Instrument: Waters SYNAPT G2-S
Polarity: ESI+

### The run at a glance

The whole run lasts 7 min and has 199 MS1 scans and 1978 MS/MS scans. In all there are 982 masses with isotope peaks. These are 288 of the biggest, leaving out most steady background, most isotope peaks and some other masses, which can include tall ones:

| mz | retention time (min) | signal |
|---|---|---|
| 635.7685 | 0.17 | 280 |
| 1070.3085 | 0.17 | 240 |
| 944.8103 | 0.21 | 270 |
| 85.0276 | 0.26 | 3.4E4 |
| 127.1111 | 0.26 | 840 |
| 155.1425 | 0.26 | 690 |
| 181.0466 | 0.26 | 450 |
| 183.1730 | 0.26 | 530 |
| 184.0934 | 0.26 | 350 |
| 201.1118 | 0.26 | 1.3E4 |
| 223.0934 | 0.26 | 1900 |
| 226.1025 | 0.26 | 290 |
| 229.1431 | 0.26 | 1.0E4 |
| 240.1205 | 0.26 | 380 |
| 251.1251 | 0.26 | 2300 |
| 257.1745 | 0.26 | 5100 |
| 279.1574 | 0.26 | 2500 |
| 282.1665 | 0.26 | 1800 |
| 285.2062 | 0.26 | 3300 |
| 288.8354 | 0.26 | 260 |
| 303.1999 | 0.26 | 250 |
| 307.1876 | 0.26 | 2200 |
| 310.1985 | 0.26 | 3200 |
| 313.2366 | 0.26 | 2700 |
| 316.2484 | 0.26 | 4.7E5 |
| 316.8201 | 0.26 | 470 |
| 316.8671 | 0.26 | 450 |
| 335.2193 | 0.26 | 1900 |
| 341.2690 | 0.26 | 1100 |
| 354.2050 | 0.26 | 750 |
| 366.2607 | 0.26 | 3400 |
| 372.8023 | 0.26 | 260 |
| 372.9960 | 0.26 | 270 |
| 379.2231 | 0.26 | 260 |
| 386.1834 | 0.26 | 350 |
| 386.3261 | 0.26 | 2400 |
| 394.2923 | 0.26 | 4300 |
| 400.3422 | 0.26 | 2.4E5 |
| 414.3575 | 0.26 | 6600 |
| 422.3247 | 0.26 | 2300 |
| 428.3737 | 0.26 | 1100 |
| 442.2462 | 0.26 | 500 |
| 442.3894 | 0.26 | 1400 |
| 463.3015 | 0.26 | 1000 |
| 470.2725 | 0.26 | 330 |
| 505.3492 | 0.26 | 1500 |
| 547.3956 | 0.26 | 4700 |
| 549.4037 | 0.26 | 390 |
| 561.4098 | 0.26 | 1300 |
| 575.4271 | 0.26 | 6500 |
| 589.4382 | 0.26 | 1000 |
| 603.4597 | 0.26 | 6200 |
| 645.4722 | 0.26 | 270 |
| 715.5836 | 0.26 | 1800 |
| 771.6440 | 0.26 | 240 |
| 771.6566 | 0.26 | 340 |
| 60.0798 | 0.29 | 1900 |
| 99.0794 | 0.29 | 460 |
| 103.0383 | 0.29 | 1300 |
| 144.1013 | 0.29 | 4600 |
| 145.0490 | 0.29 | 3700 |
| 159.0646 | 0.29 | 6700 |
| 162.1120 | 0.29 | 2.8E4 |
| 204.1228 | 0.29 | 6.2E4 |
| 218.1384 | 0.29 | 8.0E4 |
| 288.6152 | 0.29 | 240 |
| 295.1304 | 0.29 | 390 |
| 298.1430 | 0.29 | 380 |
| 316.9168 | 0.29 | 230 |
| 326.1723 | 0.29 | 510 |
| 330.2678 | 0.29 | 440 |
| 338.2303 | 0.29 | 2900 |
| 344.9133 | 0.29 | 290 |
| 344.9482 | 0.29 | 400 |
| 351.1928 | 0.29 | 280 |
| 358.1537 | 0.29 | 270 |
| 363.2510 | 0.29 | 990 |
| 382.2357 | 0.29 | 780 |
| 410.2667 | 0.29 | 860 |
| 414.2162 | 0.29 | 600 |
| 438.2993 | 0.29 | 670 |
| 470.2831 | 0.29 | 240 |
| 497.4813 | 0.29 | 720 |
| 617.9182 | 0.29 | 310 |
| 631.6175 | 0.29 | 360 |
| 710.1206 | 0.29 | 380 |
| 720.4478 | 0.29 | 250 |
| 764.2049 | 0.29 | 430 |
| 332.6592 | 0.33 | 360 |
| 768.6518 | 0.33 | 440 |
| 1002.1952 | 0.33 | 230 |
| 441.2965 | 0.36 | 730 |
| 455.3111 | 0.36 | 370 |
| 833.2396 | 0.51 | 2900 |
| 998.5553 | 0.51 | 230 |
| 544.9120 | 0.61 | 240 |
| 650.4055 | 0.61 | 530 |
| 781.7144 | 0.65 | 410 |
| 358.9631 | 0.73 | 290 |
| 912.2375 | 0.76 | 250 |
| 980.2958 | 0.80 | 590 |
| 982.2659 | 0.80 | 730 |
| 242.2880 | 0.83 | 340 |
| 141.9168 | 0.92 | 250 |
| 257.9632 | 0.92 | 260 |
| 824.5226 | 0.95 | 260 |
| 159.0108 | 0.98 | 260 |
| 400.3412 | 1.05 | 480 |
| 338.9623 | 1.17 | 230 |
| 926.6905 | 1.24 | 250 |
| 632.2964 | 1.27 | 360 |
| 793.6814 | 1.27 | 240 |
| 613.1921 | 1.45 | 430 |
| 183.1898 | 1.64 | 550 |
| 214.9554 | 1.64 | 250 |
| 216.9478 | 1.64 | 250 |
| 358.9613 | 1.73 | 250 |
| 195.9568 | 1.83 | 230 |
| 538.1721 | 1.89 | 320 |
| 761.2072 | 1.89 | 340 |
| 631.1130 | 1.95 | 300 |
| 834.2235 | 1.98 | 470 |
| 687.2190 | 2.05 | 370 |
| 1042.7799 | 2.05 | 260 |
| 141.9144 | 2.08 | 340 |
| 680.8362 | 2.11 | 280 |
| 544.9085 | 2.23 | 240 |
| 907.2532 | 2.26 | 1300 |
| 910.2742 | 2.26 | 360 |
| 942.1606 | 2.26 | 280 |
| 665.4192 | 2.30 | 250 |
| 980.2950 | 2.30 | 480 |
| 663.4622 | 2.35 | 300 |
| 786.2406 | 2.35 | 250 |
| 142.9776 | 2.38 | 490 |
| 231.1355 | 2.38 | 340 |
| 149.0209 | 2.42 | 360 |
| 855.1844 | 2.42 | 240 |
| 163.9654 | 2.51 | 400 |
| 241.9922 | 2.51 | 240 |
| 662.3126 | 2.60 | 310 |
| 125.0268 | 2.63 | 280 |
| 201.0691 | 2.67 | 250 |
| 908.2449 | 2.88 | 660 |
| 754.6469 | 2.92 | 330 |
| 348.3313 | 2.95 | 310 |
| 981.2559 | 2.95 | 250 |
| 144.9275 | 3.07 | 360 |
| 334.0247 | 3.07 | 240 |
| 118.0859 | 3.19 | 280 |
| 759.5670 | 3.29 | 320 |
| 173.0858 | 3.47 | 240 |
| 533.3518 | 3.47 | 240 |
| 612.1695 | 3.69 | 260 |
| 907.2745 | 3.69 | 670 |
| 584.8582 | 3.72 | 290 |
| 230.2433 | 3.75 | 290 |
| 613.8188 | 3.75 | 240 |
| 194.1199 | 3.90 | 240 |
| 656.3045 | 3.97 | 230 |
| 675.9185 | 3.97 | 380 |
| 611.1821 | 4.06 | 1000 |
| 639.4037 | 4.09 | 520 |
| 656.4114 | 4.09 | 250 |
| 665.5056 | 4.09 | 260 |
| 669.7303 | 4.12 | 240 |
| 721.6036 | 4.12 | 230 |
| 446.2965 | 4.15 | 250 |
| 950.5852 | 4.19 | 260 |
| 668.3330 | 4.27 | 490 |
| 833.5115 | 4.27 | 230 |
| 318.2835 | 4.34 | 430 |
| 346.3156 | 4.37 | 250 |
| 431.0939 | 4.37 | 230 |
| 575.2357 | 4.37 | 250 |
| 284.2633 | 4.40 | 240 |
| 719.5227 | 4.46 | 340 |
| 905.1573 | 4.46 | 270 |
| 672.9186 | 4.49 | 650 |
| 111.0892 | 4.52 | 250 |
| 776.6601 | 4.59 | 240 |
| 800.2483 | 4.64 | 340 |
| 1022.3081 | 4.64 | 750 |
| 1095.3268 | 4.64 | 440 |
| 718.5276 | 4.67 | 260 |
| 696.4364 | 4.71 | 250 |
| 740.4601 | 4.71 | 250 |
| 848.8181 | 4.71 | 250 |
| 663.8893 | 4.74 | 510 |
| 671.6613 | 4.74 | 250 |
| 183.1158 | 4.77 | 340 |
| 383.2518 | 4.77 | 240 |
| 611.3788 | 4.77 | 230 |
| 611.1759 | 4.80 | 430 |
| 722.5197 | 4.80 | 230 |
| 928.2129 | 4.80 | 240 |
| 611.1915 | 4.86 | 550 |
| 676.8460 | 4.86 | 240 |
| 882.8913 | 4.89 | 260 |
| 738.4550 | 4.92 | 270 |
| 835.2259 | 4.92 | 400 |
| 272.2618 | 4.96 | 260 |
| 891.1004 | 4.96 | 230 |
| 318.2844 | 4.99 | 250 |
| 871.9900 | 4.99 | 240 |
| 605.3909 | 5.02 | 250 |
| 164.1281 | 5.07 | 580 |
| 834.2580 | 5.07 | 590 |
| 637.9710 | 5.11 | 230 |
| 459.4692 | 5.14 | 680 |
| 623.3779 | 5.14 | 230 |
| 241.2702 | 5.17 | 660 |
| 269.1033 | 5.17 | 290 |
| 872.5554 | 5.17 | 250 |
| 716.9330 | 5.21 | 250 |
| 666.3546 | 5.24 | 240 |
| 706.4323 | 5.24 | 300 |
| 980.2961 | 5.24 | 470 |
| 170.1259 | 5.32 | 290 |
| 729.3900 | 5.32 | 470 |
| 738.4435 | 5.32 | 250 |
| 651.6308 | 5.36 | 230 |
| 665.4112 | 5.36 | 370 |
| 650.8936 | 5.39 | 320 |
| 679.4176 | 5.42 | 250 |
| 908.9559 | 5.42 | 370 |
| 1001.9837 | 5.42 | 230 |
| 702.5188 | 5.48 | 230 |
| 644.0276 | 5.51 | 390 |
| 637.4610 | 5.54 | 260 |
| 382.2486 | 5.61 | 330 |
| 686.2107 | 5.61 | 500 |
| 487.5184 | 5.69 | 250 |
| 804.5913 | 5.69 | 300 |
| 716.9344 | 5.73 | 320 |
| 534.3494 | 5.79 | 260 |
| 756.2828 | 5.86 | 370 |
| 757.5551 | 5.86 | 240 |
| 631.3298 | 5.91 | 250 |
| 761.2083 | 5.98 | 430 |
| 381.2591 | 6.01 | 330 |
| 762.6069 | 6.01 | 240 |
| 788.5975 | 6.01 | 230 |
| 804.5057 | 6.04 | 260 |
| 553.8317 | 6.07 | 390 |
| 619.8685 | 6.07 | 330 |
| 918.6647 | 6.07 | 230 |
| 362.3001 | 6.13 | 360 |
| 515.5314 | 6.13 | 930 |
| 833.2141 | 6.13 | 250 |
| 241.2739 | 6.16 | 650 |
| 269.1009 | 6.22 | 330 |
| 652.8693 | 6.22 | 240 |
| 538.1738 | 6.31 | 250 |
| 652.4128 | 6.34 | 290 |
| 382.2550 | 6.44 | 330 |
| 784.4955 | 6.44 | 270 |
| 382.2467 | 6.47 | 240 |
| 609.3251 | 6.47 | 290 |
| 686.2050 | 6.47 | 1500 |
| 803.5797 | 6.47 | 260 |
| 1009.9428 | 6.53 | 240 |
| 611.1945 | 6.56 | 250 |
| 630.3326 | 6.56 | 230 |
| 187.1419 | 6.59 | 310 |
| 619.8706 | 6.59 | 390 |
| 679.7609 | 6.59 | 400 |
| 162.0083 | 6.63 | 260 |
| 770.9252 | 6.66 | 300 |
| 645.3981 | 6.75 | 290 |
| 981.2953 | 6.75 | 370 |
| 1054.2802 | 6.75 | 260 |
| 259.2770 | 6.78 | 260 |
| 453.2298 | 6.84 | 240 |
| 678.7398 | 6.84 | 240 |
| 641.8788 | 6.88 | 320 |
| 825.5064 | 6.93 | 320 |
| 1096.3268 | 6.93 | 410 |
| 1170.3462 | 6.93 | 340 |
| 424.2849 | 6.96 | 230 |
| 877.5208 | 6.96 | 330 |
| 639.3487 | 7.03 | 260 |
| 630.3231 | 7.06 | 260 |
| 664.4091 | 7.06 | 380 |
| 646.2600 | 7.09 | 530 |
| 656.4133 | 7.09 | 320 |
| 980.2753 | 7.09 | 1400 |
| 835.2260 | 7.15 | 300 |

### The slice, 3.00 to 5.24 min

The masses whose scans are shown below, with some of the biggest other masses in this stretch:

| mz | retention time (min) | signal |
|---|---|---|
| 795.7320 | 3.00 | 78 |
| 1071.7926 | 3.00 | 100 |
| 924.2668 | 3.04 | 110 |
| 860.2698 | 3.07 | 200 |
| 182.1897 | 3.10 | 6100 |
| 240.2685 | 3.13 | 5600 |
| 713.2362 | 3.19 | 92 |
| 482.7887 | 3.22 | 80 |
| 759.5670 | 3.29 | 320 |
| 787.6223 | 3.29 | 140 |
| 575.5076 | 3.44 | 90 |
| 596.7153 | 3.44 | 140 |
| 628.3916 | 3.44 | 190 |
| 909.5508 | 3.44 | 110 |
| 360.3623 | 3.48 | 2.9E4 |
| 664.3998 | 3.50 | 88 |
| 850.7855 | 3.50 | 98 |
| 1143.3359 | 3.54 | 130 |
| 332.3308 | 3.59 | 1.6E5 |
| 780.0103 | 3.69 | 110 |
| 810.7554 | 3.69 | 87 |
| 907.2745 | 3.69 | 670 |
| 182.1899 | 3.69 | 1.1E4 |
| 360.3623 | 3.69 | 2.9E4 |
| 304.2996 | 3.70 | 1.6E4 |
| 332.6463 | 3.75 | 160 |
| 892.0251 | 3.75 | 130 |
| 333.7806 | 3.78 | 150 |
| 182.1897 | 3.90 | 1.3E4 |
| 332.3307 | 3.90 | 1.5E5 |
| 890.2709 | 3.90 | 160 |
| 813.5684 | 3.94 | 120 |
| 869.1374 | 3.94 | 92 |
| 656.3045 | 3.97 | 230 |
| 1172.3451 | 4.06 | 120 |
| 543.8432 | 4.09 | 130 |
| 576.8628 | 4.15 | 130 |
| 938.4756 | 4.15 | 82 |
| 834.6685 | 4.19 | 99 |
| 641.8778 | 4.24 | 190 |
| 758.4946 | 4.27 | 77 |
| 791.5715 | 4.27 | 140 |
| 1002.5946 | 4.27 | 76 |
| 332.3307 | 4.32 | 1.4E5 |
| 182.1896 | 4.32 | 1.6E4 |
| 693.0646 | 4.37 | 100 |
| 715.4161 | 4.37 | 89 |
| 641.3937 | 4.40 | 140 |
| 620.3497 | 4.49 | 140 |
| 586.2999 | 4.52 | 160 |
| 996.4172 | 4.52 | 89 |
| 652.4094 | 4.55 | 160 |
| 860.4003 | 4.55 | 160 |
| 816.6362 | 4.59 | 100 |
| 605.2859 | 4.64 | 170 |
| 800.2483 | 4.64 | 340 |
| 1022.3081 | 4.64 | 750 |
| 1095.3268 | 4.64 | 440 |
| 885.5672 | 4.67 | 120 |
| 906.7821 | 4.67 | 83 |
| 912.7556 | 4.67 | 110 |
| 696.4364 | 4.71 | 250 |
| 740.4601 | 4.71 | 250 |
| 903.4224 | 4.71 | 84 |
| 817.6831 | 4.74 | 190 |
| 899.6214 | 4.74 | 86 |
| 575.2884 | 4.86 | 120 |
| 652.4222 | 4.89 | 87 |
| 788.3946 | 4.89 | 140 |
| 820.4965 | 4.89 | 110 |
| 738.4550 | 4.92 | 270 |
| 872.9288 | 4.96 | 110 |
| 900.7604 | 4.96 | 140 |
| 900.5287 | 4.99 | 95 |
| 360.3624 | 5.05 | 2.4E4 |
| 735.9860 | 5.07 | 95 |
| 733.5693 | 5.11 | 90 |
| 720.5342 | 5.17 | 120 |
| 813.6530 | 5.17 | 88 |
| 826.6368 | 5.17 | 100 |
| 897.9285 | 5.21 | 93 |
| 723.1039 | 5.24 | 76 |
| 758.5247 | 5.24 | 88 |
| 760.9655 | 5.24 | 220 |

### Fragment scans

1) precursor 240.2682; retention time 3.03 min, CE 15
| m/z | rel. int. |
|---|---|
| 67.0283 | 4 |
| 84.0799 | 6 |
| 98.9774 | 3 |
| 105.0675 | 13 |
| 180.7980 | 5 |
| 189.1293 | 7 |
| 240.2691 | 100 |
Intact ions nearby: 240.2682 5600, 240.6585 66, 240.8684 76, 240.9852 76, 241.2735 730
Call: By mass alone: 84.0799 C5H10N+. Possible markers: 84.0799 (lysine or pipecolate immonium).

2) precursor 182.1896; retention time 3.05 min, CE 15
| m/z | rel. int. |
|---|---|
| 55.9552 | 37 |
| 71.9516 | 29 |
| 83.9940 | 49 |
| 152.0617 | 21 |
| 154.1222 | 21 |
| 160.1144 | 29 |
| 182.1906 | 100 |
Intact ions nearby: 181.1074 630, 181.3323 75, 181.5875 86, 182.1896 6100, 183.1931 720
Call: Tentative composition C12H24N+. This scan alone may not settle the call. Much of the strong signal is not assigned to this ion.

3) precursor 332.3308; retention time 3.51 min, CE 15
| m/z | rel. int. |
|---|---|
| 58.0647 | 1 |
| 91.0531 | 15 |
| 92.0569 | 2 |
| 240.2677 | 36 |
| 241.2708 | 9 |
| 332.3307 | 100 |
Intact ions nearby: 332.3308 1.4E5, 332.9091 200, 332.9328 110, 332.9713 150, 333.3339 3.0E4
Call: Assigned ions: 240.2677 C16H34N+, 91.0531 C7H7+. [M]+ of C23H42N: Benzyl-dimethyl-tetradecylammonium, CCCCCCCCCCCCCC[N+](C)(C)Cc1ccccc1, or an isomer much like it. Estimated probability 0.97.

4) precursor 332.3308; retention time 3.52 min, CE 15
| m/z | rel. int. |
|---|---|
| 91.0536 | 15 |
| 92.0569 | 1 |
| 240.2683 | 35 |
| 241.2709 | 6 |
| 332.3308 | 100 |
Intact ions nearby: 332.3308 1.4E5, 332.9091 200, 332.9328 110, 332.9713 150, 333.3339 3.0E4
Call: Peaks explained: 240.2683 C16H34N+, 91.0536 C7H7+. [M]+ of C23H42N: Benzyl-dimethyl-tetradecylammonium, CCCCCCCCCCCCCC[N+](C)(C)Cc1ccccc1, or an isomer much like it. Estimated probability 0.97.

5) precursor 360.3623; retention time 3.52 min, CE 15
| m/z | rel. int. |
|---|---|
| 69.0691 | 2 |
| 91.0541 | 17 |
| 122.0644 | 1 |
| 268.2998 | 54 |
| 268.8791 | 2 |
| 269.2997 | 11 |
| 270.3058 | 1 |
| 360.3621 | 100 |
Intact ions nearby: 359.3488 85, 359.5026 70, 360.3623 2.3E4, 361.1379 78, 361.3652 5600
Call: Fragments: 268.2998 C18H38N+, 91.0541 C7H7+. [M]+ of C25H46N: Cetalkonium, CCCCCCCCCCCCCCCC[N+](C)(C)Cc1ccccc1, or an isomer much like it. Estimated probability 0.96.

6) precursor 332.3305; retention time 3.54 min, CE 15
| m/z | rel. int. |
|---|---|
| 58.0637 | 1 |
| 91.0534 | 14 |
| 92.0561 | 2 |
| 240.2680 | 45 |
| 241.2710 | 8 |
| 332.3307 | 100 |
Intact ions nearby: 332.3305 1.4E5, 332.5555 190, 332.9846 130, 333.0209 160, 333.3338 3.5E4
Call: [M]+ of C23H42N: Benzyl-dimethyl-tetradecylammonium, CCCCCCCCCCCCCC[N+](C)(C)Cc1ccccc1, or an isomer much like it. Estimated probability 0.97. Likely class: Benzene and substituted derivatives.

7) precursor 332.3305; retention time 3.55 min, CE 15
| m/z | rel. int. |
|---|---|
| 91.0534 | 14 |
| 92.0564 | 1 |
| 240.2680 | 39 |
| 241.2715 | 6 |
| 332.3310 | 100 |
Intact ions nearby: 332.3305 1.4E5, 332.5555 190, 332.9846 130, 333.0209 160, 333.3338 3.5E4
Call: Fragment formulas: 240.2680 C16H34N+, 91.0534 C7H7+. [M]+ of C23H42N: Benzyl-dimethyl-tetradecylammonium, CCCCCCCCCCCCCC[N+](C)(C)Cc1ccccc1, or an isomer much like it. Estimated probability 0.97.

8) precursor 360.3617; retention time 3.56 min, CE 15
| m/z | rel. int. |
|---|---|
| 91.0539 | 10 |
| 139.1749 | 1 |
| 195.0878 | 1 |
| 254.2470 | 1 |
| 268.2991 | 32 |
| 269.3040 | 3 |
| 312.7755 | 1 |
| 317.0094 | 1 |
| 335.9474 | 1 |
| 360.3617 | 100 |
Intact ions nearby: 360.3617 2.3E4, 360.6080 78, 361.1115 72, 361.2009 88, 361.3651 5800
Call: [M]+ of C25H46N: Cetalkonium, CCCCCCCCCCCCCCCC[N+](C)(C)Cc1ccccc1, or an isomer much like it. Estimated probability 0.96.

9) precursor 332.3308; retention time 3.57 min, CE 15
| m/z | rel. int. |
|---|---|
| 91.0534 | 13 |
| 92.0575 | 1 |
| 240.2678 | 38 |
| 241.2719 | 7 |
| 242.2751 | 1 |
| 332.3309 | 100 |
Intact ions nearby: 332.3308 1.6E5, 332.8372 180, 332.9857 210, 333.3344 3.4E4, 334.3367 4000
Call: Assigned product ions: 240.2678 C16H34N+, 91.0534 C7H7+. [M]+ of C23H42N: Benzyl-dimethyl-tetradecylammonium, CCCCCCCCCCCCCC[N+](C)(C)Cc1ccccc1, or an isomer much like it. Estimated probability 0.97. Likely class: Benzene and substituted derivatives.

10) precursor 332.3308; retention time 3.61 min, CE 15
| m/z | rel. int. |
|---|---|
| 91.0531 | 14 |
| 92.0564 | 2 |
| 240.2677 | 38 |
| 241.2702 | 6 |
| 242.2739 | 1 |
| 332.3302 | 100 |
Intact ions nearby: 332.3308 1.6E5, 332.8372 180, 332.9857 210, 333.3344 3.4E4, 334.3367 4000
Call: Assigned ions: 240.2677 C16H34N+, 91.0531 C7H7+. [M]+ of C23H42N: Benzyl-dimethyl-tetradecylammonium, CCCCCCCCCCCCCC[N+](C)(C)Cc1ccccc1, or an isomer much like it. Estimated probability 0.97.

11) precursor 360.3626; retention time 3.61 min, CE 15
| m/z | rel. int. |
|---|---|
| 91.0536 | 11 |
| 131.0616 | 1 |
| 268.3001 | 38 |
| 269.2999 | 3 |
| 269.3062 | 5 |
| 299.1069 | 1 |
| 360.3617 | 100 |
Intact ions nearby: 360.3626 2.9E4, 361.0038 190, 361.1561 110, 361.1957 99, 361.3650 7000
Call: Fragments: 268.3001 C18H38N+, 91.0536 C7H7+. [M]+ of C25H46N: Cetalkonium, CCCCCCCCCCCCCCCC[N+](C)(C)Cc1ccccc1, or an isomer much like it. Estimated probability 0.96.

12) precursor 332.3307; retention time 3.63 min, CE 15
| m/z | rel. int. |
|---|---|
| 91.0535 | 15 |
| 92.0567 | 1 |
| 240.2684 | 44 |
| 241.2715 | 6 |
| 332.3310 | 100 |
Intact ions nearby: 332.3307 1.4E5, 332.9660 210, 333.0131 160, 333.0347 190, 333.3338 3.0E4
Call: [M]+ of C23H42N: Benzyl-dimethyl-tetradecylammonium, CCCCCCCCCCCCCC[N+](C)(C)Cc1ccccc1, or an isomer much like it. Estimated probability 0.97. Likely class: Benzene and substituted derivatives.

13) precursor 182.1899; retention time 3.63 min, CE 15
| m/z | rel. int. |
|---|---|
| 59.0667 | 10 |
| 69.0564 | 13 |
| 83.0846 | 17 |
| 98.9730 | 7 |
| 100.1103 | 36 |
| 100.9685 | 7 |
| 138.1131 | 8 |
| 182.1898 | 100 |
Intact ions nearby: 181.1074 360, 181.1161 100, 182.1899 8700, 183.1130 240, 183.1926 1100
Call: Assigned ions: 100.1103 C6H14N+, 83.0846 C6H11+. Ion formula C12H24N+; adduct and structure open. Estimated probability 1.00.

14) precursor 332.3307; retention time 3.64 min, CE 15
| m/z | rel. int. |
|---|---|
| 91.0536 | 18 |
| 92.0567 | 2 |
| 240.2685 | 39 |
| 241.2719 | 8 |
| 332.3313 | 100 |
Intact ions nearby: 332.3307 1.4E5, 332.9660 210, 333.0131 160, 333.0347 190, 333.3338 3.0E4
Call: Fragments: 240.2685 C16H34N+, 91.0536 C7H7+. [M]+ of C23H42N: Benzyl-dimethyl-tetradecylammonium, CCCCCCCCCCCCCC[N+](C)(C)Cc1ccccc1, or an isomer much like it. Estimated probability 0.97.

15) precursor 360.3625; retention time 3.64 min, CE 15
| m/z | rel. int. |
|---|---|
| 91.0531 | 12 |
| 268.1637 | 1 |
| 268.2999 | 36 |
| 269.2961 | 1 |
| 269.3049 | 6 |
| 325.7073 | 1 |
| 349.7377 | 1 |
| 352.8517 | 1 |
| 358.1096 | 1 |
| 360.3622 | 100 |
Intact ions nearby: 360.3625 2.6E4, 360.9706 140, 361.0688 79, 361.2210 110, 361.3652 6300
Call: Fragment formulas: 268.2999 C18H38N+, 91.0531 C7H7+. [M]+ of C25H46N: Cetalkonium, CCCCCCCCCCCCCCCC[N+](C)(C)Cc1ccccc1, or an isomer much like it. Estimated probability 0.94.

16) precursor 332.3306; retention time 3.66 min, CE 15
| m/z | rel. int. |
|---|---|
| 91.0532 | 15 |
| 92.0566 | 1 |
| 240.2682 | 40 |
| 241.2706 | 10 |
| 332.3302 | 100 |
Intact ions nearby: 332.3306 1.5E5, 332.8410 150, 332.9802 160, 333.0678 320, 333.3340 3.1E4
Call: Peaks explained: 240.2682 C16H34N+, 91.0532 C7H7+. [M]+ of C23H42N: Benzyl-dimethyl-tetradecylammonium, CCCCCCCCCCCCCC[N+](C)(C)Cc1ccccc1, or an isomer much like it. Estimated probability 0.97. Likely class: Benzene and substituted derivatives.

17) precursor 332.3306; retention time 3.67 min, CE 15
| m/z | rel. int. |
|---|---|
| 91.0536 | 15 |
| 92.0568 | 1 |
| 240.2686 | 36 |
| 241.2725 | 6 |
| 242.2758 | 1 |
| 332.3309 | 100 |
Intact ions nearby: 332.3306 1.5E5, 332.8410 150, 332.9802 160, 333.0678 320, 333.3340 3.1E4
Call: Fragments: 240.2686 C16H34N+, 91.0536 C7H7+. [M]+ of C23H42N: Benzyl-dimethyl-tetradecylammonium, CCCCCCCCCCCCCC[N+](C)(C)Cc1ccccc1, or an isomer much like it. Estimated probability 0.97. Likely class: Benzene and substituted derivatives.

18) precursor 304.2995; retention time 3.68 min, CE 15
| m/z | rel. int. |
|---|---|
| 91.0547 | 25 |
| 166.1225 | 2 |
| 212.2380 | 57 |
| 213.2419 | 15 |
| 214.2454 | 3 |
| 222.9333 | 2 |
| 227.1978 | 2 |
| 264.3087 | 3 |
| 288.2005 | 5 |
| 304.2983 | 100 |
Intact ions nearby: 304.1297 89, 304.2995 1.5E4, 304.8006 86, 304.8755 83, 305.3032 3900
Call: Fragment formulas: 212.2380 C14H30N+, 91.0547 C7H7+. [M]+ of C21H38N: Benzododecinium, CCCCCCCCCCCC[N+](C)(C)Cc1ccccc1, or an isomer much like it. Estimated probability 0.94.

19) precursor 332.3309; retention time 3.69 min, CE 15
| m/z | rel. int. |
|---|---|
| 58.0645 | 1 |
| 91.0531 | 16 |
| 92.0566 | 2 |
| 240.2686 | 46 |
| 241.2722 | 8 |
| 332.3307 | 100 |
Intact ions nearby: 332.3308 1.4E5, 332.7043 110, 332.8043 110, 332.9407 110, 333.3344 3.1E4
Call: Fragment formulas: 240.2686 C16H34N+, 91.0531 C7H7+. [M]+ of C23H42N: Benzyl-dimethyl-tetradecylammonium, CCCCCCCCCCCCCC[N+](C)(C)Cc1ccccc1, or an isomer much like it. Estimated probability 0.97.

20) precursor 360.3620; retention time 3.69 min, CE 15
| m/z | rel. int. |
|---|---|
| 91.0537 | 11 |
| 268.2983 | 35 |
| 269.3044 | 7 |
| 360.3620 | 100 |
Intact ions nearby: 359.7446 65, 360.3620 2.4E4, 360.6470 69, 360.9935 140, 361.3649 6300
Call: [M]+ of C25H46N: Cetalkonium, CCCCCCCCCCCCCCCC[N+](C)(C)Cc1ccccc1, or an isomer much like it. Estimated probability 0.97.

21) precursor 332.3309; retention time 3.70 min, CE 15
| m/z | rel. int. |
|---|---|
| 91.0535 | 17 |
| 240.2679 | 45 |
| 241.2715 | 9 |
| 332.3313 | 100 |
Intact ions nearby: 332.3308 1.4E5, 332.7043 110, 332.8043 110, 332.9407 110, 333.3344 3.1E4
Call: Fragments: 240.2679 C16H34N+, 91.0535 C7H7+. [M]+ of C23H42N: Benzyl-dimethyl-tetradecylammonium, CCCCCCCCCCCCCC[N+](C)(C)Cc1ccccc1, or an isomer much like it. Estimated probability 0.97.

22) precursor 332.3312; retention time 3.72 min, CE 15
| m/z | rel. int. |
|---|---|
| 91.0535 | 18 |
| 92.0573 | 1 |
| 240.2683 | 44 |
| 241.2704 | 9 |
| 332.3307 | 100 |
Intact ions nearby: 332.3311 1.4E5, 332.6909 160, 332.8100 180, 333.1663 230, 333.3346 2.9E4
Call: Assigned ions: 240.2683 C16H34N+, 91.0535 C7H7+. [M]+ of C23H42N: Benzyl-dimethyl-tetradecylammonium, CCCCCCCCCCCCCC[N+](C)(C)Cc1ccccc1, or an isomer much like it. Estimated probability 0.97.

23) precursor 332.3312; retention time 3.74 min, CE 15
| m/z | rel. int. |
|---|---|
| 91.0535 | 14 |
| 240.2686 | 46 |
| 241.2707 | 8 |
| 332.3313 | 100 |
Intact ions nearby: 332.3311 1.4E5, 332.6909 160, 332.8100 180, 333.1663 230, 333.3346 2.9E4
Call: Assigned ions: 240.2686 C16H34N+, 91.0535 C7H7+. [M]+ of C23H42N: Benzyl-dimethyl-tetradecylammonium, CCCCCCCCCCCCCC[N+](C)(C)Cc1ccccc1, or an isomer much like it. Estimated probability 0.97.

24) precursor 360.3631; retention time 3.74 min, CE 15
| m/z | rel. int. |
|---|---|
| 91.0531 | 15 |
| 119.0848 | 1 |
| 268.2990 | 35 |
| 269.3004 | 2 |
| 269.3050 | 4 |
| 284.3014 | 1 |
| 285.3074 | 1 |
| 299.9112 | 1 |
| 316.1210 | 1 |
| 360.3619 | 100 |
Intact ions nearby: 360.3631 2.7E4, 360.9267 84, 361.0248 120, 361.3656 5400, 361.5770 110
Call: Fragment formulas: 268.2990 C18H38N+, 91.0531 C7H7+. [M]+ of C25H46N: Cetalkonium, CCCCCCCCCCCCCCCC[N+](C)(C)Cc1ccccc1, or an isomer much like it. Estimated probability 0.95.

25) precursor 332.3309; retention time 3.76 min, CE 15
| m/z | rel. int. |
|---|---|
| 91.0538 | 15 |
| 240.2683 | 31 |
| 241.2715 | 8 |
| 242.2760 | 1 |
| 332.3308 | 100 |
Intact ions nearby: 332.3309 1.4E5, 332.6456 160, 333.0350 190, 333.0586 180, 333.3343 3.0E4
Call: Fragment formulas: 240.2683 C16H34N+, 91.0538 C7H7+. [M]+ of C23H42N: Benzyl-dimethyl-tetradecylammonium, CCCCCCCCCCCCCC[N+](C)(C)Cc1ccccc1, or an isomer much like it. Estimated probability 0.97.

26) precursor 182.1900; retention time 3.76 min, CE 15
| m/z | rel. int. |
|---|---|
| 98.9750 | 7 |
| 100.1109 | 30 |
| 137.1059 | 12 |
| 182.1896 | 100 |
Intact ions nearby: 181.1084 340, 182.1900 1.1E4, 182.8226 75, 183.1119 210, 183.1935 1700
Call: Ion formula C12H24N+; adduct and structure open. Estimated probability 0.92.

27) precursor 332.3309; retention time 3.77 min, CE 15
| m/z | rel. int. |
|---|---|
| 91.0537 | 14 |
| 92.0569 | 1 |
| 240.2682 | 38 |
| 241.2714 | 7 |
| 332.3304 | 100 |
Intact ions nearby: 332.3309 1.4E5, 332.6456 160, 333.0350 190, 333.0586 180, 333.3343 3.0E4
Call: Assigned ions: 240.2682 C16H34N+, 91.0537 C7H7+. [M]+ of C23H42N: Benzyl-dimethyl-tetradecylammonium, CCCCCCCCCCCCCC[N+](C)(C)Cc1ccccc1, or an isomer much like it. Estimated probability 0.97.

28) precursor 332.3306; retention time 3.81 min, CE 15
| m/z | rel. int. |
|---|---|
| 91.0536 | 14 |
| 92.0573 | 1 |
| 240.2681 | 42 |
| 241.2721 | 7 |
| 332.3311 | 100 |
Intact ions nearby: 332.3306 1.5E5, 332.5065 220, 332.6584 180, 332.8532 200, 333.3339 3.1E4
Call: Fragment formulas: 240.2681 C16H34N+, 91.0536 C7H7+. [M]+ of C23H42N: Benzyl-dimethyl-tetradecylammonium, CCCCCCCCCCCCCC[N+](C)(C)Cc1ccccc1, or an isomer much like it. Estimated probability 0.97.

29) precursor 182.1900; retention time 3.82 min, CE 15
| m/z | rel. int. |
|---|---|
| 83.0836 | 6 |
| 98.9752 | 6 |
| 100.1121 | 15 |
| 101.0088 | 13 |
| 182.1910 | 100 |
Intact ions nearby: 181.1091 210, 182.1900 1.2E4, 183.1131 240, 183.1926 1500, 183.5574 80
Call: Fragments: 100.1121 C6H14N+, 83.0836 C6H11+. Ion formula C12H24N+; adduct and structure open. Estimated probability 1.00.

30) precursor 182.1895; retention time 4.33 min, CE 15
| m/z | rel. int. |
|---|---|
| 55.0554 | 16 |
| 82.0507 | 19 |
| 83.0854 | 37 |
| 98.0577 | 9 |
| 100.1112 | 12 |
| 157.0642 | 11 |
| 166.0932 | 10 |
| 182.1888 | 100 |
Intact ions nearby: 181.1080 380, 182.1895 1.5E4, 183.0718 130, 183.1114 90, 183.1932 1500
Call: Fragments: 100.1112 C6H14N+, 83.0854 C6H11+, 55.0554 C4H7+. Ion formula C12H24N+; adduct and structure open. Estimated probability 1.00.

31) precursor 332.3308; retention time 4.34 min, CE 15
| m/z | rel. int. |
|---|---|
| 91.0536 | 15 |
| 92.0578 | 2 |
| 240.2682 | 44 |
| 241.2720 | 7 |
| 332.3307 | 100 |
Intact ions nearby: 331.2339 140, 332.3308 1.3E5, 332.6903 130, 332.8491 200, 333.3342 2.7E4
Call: Fragments: 240.2682 C16H34N+, 91.0536 C7H7+. [M]+ of C23H42N: Benzyl-dimethyl-tetradecylammonium, CCCCCCCCCCCCCC[N+](C)(C)Cc1ccccc1, or an isomer much like it. Estimated probability 0.97.

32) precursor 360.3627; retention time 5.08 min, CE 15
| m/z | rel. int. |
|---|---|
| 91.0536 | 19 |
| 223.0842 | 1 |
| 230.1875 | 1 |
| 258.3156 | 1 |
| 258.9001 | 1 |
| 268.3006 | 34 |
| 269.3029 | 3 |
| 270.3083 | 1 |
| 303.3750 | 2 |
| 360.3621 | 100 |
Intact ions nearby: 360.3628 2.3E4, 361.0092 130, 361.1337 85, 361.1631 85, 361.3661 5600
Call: Likely Cetalkonium, CCCCCCCCCCCCCCCC[N+](C)(C)Cc1ccccc1 or a close isomer (C25H46N, [M]+). This scan alone may not settle the call. Estimated probability 0.77.

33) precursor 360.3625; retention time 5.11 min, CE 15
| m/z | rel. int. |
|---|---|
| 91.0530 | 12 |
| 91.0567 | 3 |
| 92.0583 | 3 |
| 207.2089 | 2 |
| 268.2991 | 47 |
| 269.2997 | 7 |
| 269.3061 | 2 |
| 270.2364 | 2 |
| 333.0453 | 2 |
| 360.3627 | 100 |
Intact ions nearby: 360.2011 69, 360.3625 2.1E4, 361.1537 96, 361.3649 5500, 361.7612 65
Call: Likely Cetalkonium, CCCCCCCCCCCCCCCC[N+](C)(C)Cc1ccccc1 or a close isomer (C25H46N, [M]+). This scan alone may not settle the call. Estimated probability 0.77.

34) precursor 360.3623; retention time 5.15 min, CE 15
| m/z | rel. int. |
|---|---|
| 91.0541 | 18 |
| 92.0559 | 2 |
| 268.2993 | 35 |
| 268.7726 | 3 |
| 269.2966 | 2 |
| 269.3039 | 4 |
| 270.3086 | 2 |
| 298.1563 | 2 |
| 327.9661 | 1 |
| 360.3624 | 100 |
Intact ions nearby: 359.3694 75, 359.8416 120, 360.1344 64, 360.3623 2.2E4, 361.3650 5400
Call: Likely Cetalkonium, CCCCCCCCCCCCCCCC[N+](C)(C)Cc1ccccc1 or a close isomer (C25H46N, [M]+). This scan alone may not settle the call. Estimated probability 0.77.

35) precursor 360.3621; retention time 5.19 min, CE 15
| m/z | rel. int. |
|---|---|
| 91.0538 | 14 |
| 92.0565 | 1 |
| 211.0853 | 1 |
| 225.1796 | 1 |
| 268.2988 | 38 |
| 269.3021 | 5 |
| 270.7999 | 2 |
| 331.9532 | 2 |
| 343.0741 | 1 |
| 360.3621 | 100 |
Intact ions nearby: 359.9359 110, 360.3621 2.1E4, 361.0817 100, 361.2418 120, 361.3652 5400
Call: Likely Cetalkonium, CCCCCCCCCCCCCCCC[N+](C)(C)Cc1ccccc1 or a close isomer (C25H46N, [M]+). This scan alone may not settle the call. Estimated probability 0.77.

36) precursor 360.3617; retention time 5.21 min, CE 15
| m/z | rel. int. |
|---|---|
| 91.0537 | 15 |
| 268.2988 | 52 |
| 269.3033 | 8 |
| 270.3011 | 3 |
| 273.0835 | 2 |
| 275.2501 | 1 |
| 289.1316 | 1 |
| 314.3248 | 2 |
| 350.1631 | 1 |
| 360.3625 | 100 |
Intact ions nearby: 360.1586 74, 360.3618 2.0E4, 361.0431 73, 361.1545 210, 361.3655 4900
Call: Likely Cetalkonium, CCCCCCCCCCCCCCCC[N+](C)(C)Cc1ccccc1 or a close isomer (C25H46N, [M]+). This scan alone may not settle the call. Estimated probability 0.77.

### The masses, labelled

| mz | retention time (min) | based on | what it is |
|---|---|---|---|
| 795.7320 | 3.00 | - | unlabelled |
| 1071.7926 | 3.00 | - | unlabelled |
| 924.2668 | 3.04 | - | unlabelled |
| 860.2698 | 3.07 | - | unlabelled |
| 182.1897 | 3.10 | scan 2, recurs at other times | tentatively C12H24N+ (the spectrum may be mixed) (perhaps background, or a peak's tail) |
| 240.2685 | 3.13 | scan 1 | unlabelled |
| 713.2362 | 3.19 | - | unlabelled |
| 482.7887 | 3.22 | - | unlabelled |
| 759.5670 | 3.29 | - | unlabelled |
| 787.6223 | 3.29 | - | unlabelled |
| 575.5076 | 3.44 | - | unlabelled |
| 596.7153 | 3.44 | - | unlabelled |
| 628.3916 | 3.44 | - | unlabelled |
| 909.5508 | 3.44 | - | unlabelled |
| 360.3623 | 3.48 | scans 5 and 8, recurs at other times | Cetalkonium or an isomer, C25H46N [M]+, usually a lab contaminant (perhaps background, or a peak's tail) |
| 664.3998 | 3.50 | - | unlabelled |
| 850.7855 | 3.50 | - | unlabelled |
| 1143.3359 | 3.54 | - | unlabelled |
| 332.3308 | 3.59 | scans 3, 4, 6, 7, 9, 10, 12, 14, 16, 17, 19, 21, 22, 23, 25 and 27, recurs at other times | Benzyl-dimethyl-tetradecylammonium or an isomer, C23H42N [M]+, usually a lab contaminant (perhaps background, or a peak's tail) |
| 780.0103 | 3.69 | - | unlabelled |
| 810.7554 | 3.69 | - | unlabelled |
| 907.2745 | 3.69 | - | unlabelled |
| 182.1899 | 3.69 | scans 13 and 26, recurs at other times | C12H24N+ (perhaps background, or a peak's tail) |
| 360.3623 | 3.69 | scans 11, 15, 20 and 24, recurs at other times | Cetalkonium or an isomer, C25H46N [M]+, usually a lab contaminant (perhaps background, or a peak's tail) |
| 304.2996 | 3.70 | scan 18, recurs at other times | Benzododecinium or an isomer, C21H38N [M]+, usually a lab contaminant (perhaps background, or a peak's tail) |
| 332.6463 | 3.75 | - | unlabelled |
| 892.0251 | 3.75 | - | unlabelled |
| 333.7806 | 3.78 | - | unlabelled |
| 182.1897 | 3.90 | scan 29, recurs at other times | C12H24N+ (perhaps background, or a peak's tail) |
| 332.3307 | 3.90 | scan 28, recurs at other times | Benzyl-dimethyl-tetradecylammonium or an isomer, C23H42N [M]+, usually a lab contaminant (perhaps background, or a peak's tail) |
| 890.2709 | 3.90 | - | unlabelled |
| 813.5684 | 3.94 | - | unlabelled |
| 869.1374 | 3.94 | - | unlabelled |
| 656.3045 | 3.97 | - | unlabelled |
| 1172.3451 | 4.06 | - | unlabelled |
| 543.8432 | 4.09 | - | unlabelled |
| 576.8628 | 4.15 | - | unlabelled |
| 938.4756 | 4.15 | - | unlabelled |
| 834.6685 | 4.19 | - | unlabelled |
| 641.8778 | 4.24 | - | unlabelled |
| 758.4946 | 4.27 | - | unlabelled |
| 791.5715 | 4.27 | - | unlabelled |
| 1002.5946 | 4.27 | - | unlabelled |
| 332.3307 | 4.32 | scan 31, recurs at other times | Benzyl-dimethyl-tetradecylammonium or an isomer, C23H42N [M]+, usually a lab contaminant (perhaps background, or a peak's tail) |
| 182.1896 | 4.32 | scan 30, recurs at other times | C12H24N+ (perhaps background, or a peak's tail) |
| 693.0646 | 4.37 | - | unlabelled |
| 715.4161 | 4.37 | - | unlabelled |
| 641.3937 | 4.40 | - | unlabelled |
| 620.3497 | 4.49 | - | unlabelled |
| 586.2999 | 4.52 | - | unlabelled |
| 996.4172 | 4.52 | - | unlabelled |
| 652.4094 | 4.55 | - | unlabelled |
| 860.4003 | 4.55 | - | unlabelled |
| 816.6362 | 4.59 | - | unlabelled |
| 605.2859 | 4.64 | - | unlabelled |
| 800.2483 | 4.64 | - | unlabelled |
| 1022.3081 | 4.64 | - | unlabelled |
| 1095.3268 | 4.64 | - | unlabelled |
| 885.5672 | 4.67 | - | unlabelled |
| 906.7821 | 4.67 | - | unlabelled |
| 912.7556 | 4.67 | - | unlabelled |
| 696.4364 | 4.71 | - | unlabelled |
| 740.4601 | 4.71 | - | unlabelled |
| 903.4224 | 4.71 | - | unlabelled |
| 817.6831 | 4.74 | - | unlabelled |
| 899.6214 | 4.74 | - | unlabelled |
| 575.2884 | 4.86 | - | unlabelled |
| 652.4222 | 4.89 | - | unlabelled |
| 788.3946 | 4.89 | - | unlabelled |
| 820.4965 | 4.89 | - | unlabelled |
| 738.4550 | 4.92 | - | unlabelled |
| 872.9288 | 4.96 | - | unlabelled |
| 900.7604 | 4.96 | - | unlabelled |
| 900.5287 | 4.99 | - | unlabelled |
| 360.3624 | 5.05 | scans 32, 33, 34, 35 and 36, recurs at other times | likely Cetalkonium or an isomer, C25H46N [M]+, usually a lab contaminant (perhaps background, or a peak's tail) |
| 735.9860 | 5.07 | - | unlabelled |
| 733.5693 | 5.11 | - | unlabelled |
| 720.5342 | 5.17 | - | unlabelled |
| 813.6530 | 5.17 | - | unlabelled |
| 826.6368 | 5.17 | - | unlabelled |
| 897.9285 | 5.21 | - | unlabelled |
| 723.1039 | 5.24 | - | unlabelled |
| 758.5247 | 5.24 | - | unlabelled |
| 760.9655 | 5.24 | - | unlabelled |